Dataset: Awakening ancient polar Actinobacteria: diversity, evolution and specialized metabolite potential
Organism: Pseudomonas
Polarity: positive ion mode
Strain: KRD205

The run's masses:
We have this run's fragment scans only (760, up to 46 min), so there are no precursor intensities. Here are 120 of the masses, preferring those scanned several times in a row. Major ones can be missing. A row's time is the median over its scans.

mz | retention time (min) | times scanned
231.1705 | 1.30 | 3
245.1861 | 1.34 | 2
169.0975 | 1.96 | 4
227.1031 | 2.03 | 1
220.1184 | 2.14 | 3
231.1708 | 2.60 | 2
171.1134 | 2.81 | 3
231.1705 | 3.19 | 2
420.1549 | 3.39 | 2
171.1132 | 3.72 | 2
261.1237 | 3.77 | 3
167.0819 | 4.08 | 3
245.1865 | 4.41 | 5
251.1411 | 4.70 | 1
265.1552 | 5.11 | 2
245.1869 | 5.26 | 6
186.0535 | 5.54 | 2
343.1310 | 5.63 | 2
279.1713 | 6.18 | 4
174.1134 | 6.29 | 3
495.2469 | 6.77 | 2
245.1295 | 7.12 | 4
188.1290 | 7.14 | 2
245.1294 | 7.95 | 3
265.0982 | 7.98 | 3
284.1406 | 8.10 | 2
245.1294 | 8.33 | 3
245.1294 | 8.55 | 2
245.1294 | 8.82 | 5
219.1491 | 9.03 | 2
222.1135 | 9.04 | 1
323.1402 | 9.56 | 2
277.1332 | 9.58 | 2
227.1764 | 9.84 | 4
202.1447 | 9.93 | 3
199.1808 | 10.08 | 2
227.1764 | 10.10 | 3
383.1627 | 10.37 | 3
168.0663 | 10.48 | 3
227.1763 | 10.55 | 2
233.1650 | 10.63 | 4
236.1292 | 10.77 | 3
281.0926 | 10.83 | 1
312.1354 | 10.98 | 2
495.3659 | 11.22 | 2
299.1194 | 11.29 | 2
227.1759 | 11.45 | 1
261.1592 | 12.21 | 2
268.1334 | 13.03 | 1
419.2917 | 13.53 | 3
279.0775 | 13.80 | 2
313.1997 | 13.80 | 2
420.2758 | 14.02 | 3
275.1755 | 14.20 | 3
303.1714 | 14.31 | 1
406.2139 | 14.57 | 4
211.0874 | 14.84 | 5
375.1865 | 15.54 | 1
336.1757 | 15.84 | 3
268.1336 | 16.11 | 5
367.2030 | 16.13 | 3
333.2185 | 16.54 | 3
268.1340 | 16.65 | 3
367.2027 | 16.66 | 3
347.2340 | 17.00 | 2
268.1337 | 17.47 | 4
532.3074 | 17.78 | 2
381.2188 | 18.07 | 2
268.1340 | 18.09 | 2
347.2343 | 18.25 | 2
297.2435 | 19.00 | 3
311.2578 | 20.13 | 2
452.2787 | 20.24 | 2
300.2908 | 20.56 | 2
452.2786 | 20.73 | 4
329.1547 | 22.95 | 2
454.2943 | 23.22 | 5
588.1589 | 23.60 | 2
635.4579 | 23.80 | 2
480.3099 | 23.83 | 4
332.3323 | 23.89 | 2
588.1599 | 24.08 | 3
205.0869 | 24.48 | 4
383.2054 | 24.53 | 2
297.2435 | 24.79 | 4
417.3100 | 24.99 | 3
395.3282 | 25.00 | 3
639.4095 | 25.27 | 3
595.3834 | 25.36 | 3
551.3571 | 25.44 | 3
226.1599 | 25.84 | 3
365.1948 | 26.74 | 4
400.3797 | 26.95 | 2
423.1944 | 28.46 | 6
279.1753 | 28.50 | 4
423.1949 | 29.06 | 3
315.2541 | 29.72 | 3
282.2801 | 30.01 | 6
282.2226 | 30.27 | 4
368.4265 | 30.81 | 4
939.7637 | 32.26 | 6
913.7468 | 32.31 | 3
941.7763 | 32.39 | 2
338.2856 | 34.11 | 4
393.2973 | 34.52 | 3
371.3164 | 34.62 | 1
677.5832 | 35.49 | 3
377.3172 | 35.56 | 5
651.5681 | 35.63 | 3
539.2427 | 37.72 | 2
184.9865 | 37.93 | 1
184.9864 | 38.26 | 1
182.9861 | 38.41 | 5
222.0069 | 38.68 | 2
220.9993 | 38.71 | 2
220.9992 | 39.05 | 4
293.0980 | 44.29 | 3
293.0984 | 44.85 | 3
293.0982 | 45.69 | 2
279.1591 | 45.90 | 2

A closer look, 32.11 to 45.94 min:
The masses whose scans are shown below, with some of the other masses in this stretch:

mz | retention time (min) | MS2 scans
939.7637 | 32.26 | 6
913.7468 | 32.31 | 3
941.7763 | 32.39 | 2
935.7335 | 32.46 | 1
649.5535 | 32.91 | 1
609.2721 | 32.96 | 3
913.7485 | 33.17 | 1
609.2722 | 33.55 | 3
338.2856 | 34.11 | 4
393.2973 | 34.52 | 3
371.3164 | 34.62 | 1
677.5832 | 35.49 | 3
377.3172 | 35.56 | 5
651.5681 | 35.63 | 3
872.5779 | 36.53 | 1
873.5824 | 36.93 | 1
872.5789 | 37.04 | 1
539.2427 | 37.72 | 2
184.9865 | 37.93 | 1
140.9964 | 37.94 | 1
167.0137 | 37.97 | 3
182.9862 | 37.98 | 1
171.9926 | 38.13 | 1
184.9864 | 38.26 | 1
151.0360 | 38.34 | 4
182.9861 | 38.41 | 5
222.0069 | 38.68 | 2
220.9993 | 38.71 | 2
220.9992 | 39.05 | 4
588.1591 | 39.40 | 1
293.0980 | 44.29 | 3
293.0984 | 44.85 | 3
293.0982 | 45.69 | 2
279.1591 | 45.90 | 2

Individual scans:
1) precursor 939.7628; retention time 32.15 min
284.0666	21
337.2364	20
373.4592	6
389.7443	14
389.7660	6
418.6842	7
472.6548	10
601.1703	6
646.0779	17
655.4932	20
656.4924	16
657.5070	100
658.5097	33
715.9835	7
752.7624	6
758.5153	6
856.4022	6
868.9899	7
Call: Best ion formula, uncertain: C57H104NaO8+.

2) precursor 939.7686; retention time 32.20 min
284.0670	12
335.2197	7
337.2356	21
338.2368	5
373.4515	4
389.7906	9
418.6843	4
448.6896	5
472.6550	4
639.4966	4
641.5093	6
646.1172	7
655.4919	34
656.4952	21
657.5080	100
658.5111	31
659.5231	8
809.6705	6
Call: Best ion formula, uncertain: C57H104NaO8+.

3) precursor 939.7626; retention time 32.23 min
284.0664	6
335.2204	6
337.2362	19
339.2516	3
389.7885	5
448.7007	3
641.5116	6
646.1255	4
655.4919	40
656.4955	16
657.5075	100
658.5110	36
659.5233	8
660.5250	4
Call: Assigned ions: 655.4919 C39H68NaO6+, 337.2362 C18H34NaO4+, 335.2204 C18H32NaO4+. Best ion formula, uncertain: C57H104NaO8+.

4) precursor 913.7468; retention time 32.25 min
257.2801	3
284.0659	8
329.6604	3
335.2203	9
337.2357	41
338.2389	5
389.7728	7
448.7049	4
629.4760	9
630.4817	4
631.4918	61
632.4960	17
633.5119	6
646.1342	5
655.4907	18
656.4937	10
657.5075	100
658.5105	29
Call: Best ion formula, uncertain: C55H102NaO8+.

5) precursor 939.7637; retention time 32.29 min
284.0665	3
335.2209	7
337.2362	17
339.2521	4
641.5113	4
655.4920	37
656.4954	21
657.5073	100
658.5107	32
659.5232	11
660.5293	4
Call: Best ion formula, uncertain: C57H104NaO8+.

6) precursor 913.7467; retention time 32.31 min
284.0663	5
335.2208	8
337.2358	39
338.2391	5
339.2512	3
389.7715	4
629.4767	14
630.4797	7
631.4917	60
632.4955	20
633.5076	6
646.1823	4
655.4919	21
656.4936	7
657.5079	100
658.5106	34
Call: Best ion formula, uncertain: C55H102NaO8+.

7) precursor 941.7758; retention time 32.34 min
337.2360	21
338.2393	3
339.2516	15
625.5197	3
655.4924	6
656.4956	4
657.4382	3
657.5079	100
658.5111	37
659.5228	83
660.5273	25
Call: Best ion formula, uncertain: C57H106NaO8+.

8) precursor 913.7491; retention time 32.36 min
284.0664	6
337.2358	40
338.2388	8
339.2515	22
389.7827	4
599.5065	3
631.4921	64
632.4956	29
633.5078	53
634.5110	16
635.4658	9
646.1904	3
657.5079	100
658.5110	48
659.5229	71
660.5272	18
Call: Best ion formula, uncertain: C55H102NaO8+.

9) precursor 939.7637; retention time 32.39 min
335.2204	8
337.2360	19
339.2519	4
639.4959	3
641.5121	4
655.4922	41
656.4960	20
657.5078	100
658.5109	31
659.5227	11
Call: Assigned ions: 659.5227 C39H72NaO6+, 655.4922 C39H68NaO6+, 337.2360 C18H34NaO4+, 335.2204 C18H32NaO4+. Best ion formula, uncertain: C57H104NaO8+.

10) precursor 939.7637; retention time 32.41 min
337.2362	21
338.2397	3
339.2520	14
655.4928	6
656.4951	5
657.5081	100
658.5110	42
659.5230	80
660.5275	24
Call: Best ion formula, uncertain: C57H104NaO8+.

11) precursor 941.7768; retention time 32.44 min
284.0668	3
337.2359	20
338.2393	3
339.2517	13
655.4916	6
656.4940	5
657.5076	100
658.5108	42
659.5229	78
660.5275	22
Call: Best ion formula, uncertain: C57H106NaO8+.

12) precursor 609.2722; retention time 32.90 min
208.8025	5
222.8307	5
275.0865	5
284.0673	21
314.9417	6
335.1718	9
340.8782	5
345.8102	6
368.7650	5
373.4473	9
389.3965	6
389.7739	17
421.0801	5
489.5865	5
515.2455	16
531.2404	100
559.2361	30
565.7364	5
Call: Ranked ion formulas (unconfirmed): C29H46NaO10S+ 0.35.

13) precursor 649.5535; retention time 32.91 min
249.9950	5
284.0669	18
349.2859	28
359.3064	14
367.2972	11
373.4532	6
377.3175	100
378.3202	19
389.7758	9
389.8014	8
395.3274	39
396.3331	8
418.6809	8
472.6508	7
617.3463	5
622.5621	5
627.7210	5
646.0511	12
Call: Best ion formula, uncertain: C39H73N2O5+. (p = 0.75)

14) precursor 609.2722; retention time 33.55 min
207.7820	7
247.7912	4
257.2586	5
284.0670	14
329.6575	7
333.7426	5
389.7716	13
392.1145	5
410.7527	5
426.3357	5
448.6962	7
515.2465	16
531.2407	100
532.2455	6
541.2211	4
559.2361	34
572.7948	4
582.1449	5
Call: Best ion formula, uncertain: C34H41O10+. (p = 0.58).
Possible structures for C34H40O10 [M+H]+ (probability): Scortechinone R, C=C(C)C(O)Cc1c(O)c2c(c3c1OC(C)C3(C)C)OC13C(=CC4(OC)CC1C(C)(C)OC3(CC=C(C)C(=O)O)C4=O)C2=O 0.29; Scortechinone X, COC1Cc2c(oc3c(CC=C(C)C)c4c(c(O)c3c2=O)C(C)(C)C(C)O4)C2=C1C(CC=C(C)C(=O)O)(C(=O)O)OC2(C)C 0.04; not listed 0.67

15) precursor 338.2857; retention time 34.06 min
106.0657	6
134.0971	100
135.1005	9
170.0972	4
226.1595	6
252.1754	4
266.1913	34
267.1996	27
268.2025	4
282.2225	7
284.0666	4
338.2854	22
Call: Fragments: 282.2225 C20H28N+, 266.1913 C19H24N+, 134.0971 C9H12N+. Likely CC(C)(C)CC(C)(C)c1ccc(Nc2ccc(C(C)(C)C)cc2)cc1 (C24H35N, [M+H]+). (p = 0.75). Likely class: Benzene and substituted derivatives.
Possible structures for C24H35N [M+H]+ (probability): CC(C)(C)CC(C)(C)c1ccc(Nc2ccc(C(C)(C)C)cc2)cc1 0.75; not listed 0.25

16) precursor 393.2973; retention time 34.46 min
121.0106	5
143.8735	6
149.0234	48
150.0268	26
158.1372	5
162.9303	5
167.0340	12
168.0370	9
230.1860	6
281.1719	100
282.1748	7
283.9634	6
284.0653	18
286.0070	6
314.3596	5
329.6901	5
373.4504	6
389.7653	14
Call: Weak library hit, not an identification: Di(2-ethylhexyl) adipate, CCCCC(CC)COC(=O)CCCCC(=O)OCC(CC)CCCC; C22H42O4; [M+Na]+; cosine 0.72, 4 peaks.

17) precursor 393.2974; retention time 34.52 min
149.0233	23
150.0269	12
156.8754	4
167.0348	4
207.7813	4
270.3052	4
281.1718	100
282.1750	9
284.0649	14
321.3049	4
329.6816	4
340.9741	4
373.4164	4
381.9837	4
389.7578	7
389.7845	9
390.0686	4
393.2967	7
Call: Best ion formula, uncertain: C22H42NaO4+. This ion alone may not settle the call. (p = 0.55)

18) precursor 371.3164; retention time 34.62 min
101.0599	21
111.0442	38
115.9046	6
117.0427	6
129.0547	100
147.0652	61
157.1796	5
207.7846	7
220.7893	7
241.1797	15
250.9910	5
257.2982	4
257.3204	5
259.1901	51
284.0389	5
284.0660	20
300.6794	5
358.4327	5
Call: Tentatively Di(2-ethylhexyl) adipate, CCCCC(CC)COC(=O)CCCCC(=O)OCC(CC)CCCC (C22H42O4, [M+H]+). (p = 0.55). Likely class: Fatty Acyls.
Possible structures for C22H42O4 [M+H]+ (probability): Di(2-ethylhexyl) adipate, CCCCC(CC)COC(=O)CCCCC(=O)OCC(CC)CCCC 0.55; Dioctyl adipate, CCCCCCCCOC(=O)CCCCC(=O)OCCCCCCCC 0.12; bis(6-methylheptyl) hexanedioate, CC(C)CCCCCOC(=O)CCCCC(=O)OCCCCCC(C)C 0.04; not listed 0.29

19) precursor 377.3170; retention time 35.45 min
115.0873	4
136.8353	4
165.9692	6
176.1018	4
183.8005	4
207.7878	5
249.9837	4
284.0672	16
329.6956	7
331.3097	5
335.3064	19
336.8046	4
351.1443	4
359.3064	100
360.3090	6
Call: Mass differences fit H2O to 359.3064, C2H2O to 335.3064. Best ion formula, uncertain: C23H41N2O2+. This scan alone may not settle the call. (p = 0.83)

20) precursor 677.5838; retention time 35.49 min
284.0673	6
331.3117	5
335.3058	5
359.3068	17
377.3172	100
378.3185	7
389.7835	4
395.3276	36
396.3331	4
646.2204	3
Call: Ranked ion formulas (unconfirmed): C41H77N2O5+ 0.14.

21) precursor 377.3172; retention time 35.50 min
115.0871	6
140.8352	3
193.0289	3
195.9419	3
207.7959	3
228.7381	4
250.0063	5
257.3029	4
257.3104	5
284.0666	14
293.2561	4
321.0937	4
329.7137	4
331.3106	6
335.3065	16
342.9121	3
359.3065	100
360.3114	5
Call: Mass differences fit H2O to 359.3065, C2H2O to 335.3065. Best ion formula, uncertain: C23H41N2O2+. This scan alone may not settle the call. (p = 0.85)

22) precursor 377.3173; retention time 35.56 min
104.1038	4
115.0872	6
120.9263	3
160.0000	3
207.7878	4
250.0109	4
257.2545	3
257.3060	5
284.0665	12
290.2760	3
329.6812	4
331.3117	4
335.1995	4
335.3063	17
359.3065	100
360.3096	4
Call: Mass differences fit H2O to 359.3065, C2H2O to 335.3063. Best ion formula, uncertain: C23H41N2O2+. This scan alone may not settle the call. (p = 0.85)

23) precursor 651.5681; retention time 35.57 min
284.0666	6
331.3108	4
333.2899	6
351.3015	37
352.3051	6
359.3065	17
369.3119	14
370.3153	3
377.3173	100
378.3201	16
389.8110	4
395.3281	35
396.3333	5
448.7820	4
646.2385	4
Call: Ranked ion formulas (unconfirmed): C39H75N2O5+ 0.16.

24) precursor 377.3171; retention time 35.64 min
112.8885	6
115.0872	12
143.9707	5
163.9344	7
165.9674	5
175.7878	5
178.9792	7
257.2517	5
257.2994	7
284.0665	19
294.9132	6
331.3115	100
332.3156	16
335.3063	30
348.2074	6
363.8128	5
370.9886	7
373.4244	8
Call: Mass differences fit C2H2O to 335.3063, CH2O2 to 331.3115. Best ion formula, uncertain: C23H41N2O2+. (p = 0.86)

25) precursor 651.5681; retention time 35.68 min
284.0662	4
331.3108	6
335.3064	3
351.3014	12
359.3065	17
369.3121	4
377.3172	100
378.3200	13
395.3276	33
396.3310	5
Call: Ranked ion formulas (unconfirmed): C39H75N2O5+ 0.13.

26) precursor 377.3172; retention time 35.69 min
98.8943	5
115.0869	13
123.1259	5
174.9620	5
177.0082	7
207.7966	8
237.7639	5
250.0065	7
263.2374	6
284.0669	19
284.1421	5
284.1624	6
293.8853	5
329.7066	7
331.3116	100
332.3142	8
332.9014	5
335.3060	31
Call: Mass differences fit C2H2O to 335.3060, CH2O2 to 331.3116. Peaks explained: 335.3060 C21H39N2O+, 331.3116 C22H39N2+, 263.2374 C18H31O+, 115.0869 C5H11N2O+. Best ion formula, uncertain: C23H41N2O2+. (p = 0.88)

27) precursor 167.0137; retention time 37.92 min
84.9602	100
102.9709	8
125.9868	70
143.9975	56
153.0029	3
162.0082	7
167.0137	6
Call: Reads as inorganic or metal-containing ion. (p = 0.80)

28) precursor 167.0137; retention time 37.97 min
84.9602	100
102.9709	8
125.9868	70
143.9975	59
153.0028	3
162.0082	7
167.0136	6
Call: Reads as inorganic or metal-containing ion. (p = 0.80)

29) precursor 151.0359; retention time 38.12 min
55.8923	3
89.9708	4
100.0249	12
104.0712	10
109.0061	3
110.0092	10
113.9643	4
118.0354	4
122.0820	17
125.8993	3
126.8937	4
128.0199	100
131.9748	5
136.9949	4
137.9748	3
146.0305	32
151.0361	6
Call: Not annotated.

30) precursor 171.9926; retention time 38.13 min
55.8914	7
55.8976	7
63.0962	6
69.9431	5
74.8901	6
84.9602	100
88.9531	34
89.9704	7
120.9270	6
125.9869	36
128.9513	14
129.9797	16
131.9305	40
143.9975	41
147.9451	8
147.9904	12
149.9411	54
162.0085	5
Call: Reads as inorganic or metal-containing ion. (p = 0.80)

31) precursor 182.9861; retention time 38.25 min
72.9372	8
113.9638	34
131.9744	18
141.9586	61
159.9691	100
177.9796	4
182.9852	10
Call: Reads as inorganic or metal-containing ion. (p = 0.80)

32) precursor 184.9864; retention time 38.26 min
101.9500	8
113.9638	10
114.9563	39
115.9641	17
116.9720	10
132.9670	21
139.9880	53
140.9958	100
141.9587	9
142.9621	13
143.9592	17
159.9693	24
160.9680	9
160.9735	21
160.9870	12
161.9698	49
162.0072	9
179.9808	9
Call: Reads as inorganic or metal-containing ion. (p = 0.80)

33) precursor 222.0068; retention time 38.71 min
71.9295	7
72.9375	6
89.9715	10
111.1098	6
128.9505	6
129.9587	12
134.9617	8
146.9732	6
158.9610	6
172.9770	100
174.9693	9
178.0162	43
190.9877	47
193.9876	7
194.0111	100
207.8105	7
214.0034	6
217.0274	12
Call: Reads as inorganic or metal-containing ion. (p = 0.80)

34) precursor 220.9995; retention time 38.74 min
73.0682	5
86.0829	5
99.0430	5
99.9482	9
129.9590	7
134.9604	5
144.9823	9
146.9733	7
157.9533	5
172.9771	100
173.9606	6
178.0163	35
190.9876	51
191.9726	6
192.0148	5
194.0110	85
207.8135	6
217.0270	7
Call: Reads as inorganic or metal-containing ion. (p = 0.80)

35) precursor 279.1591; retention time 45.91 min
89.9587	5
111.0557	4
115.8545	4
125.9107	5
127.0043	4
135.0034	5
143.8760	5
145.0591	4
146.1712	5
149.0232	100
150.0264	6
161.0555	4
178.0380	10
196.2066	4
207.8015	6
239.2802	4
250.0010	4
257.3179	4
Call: Ion C16H23O4+, likely [M+H]+ of C16H22O4; structure open. (p = 0.79). Likely class: Benzene and substituted derivatives. This scan alone may not settle the call.
Possible structures for C16H22O4 [M+H]+ (probability): Dibutyl phthalate, CCCCOC(=O)c1ccccc1C(=O)OCCCC 0.35; Diisobutyl phthalate, CC(C)COC(=O)c1ccccc1C(=O)OCC(C)C 0.07; not listed 0.58

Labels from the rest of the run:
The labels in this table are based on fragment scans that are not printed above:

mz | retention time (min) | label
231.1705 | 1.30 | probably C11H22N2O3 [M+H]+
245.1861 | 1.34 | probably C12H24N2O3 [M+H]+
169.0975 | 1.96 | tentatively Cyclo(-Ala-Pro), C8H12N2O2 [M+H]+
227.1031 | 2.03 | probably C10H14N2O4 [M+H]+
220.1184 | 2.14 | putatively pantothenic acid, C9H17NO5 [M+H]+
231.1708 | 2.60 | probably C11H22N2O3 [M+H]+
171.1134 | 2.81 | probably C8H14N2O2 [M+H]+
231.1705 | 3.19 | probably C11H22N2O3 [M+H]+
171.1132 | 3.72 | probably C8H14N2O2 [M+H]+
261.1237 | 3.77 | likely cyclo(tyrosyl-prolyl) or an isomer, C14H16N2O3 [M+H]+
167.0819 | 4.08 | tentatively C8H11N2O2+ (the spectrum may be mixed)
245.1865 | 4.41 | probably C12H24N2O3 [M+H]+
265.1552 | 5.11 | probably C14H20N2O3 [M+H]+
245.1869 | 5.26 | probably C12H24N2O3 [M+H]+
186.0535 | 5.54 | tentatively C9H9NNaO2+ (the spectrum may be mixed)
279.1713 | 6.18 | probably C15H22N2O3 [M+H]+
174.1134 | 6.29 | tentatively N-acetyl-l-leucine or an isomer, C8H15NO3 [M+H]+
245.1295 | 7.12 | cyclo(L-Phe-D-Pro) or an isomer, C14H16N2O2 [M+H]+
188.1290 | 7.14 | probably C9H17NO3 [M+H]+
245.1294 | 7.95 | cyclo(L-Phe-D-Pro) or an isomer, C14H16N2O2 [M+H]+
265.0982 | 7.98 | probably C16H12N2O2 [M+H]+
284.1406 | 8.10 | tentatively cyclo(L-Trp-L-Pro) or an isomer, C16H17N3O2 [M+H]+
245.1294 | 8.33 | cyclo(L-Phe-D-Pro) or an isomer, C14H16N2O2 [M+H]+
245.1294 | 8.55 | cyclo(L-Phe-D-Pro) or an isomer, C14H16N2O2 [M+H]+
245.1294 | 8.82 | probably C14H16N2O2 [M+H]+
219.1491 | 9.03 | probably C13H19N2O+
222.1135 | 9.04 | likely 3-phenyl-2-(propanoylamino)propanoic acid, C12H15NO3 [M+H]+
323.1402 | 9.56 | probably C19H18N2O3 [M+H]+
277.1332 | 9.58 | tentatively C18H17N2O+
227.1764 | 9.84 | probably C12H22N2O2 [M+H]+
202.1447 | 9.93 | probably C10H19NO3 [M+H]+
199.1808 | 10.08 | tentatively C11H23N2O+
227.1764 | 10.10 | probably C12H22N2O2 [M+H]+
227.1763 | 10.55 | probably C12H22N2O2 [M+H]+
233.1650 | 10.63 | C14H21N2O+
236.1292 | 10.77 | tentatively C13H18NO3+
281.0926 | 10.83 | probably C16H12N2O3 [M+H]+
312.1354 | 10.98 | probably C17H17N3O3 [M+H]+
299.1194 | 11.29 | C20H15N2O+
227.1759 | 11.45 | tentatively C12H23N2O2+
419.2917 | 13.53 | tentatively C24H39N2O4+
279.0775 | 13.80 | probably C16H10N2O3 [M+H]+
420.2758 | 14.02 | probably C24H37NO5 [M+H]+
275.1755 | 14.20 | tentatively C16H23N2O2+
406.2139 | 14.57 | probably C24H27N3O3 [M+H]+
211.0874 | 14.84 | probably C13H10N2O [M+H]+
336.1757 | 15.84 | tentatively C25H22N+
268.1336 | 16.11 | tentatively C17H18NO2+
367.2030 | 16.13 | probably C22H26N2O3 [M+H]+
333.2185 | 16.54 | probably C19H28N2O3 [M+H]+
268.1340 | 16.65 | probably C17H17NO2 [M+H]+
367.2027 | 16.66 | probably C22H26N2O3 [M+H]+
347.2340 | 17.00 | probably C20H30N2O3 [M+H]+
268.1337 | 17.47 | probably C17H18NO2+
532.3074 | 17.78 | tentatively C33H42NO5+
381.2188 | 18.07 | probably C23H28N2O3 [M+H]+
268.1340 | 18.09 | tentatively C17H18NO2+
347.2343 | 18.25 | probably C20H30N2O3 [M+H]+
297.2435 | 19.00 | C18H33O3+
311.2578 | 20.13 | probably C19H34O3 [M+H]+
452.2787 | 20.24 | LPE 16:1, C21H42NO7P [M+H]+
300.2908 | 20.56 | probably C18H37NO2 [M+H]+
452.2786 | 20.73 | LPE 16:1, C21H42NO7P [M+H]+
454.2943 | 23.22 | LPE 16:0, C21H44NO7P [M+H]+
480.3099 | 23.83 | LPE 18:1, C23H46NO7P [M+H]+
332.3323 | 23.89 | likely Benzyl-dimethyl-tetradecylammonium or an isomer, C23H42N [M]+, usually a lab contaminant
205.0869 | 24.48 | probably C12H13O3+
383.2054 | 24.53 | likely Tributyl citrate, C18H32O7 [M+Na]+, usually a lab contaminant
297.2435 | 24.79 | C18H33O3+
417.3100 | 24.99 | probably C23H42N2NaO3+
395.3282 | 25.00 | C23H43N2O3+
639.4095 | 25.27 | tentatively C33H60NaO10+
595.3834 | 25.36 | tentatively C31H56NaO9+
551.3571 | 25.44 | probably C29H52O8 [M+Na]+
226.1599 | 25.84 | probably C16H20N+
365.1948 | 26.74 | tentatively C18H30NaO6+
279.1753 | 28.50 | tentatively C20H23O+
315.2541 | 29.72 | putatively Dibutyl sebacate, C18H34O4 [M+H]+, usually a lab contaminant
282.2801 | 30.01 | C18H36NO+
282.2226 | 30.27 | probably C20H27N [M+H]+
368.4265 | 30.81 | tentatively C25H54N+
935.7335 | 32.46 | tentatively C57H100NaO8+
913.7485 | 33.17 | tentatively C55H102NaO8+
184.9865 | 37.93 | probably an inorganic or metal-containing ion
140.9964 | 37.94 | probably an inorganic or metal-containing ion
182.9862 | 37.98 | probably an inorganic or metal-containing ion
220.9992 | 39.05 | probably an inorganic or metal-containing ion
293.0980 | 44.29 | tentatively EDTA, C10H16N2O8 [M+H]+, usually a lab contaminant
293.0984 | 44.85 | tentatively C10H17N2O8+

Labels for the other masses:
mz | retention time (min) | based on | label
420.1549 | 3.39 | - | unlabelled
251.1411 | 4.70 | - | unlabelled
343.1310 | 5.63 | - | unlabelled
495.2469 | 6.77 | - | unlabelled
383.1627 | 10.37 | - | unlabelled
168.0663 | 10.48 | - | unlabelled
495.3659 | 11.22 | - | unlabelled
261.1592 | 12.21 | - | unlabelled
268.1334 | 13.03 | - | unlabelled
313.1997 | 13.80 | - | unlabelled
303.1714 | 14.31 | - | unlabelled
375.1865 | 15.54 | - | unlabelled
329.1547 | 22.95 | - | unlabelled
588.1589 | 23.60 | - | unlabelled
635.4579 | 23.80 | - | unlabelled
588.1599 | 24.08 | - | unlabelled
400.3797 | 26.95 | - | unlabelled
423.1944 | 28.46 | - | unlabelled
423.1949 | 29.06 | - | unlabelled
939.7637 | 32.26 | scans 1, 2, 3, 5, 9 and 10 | tentatively C57H104NaO8+
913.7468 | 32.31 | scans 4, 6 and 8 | tentatively C55H102NaO8+
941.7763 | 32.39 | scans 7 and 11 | tentatively C57H106NaO8+
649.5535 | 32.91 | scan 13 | tentatively C39H73N2O5+
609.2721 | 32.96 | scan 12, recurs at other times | unlabelled (perhaps background, or a peak's tail)
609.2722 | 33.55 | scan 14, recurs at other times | tentatively C34H41O10+ (perhaps background, or a peak's tail)
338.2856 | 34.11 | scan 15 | likely CC(C)(C)CC(C)(C)c1ccc(Nc2ccc(C(C)(C)C)cc2)cc1, C24H35N [M+H]+, usually a lab contaminant
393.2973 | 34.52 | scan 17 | tentatively C22H42NaO4+
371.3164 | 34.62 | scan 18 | tentatively Di(2-ethylhexyl) adipate, C22H42O4 [M+H]+, usually a lab contaminant
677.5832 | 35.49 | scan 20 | unlabelled
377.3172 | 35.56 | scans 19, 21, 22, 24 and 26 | tentatively C23H41N2O2+
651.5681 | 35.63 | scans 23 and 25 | unlabelled
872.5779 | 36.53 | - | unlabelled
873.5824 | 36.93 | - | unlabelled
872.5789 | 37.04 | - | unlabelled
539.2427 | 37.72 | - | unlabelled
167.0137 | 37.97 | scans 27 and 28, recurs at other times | probably an inorganic or metal-containing ion (perhaps background, or a peak's tail)
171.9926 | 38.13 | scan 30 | probably an inorganic or metal-containing ion
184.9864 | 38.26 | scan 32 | probably an inorganic or metal-containing ion
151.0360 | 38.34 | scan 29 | unlabelled
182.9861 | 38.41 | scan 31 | probably an inorganic or metal-containing ion
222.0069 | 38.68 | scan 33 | probably an inorganic or metal-containing ion
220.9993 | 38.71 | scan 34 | probably an inorganic or metal-containing ion
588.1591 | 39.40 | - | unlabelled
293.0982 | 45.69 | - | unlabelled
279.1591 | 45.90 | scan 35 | probably C16H22O4 [M+H]+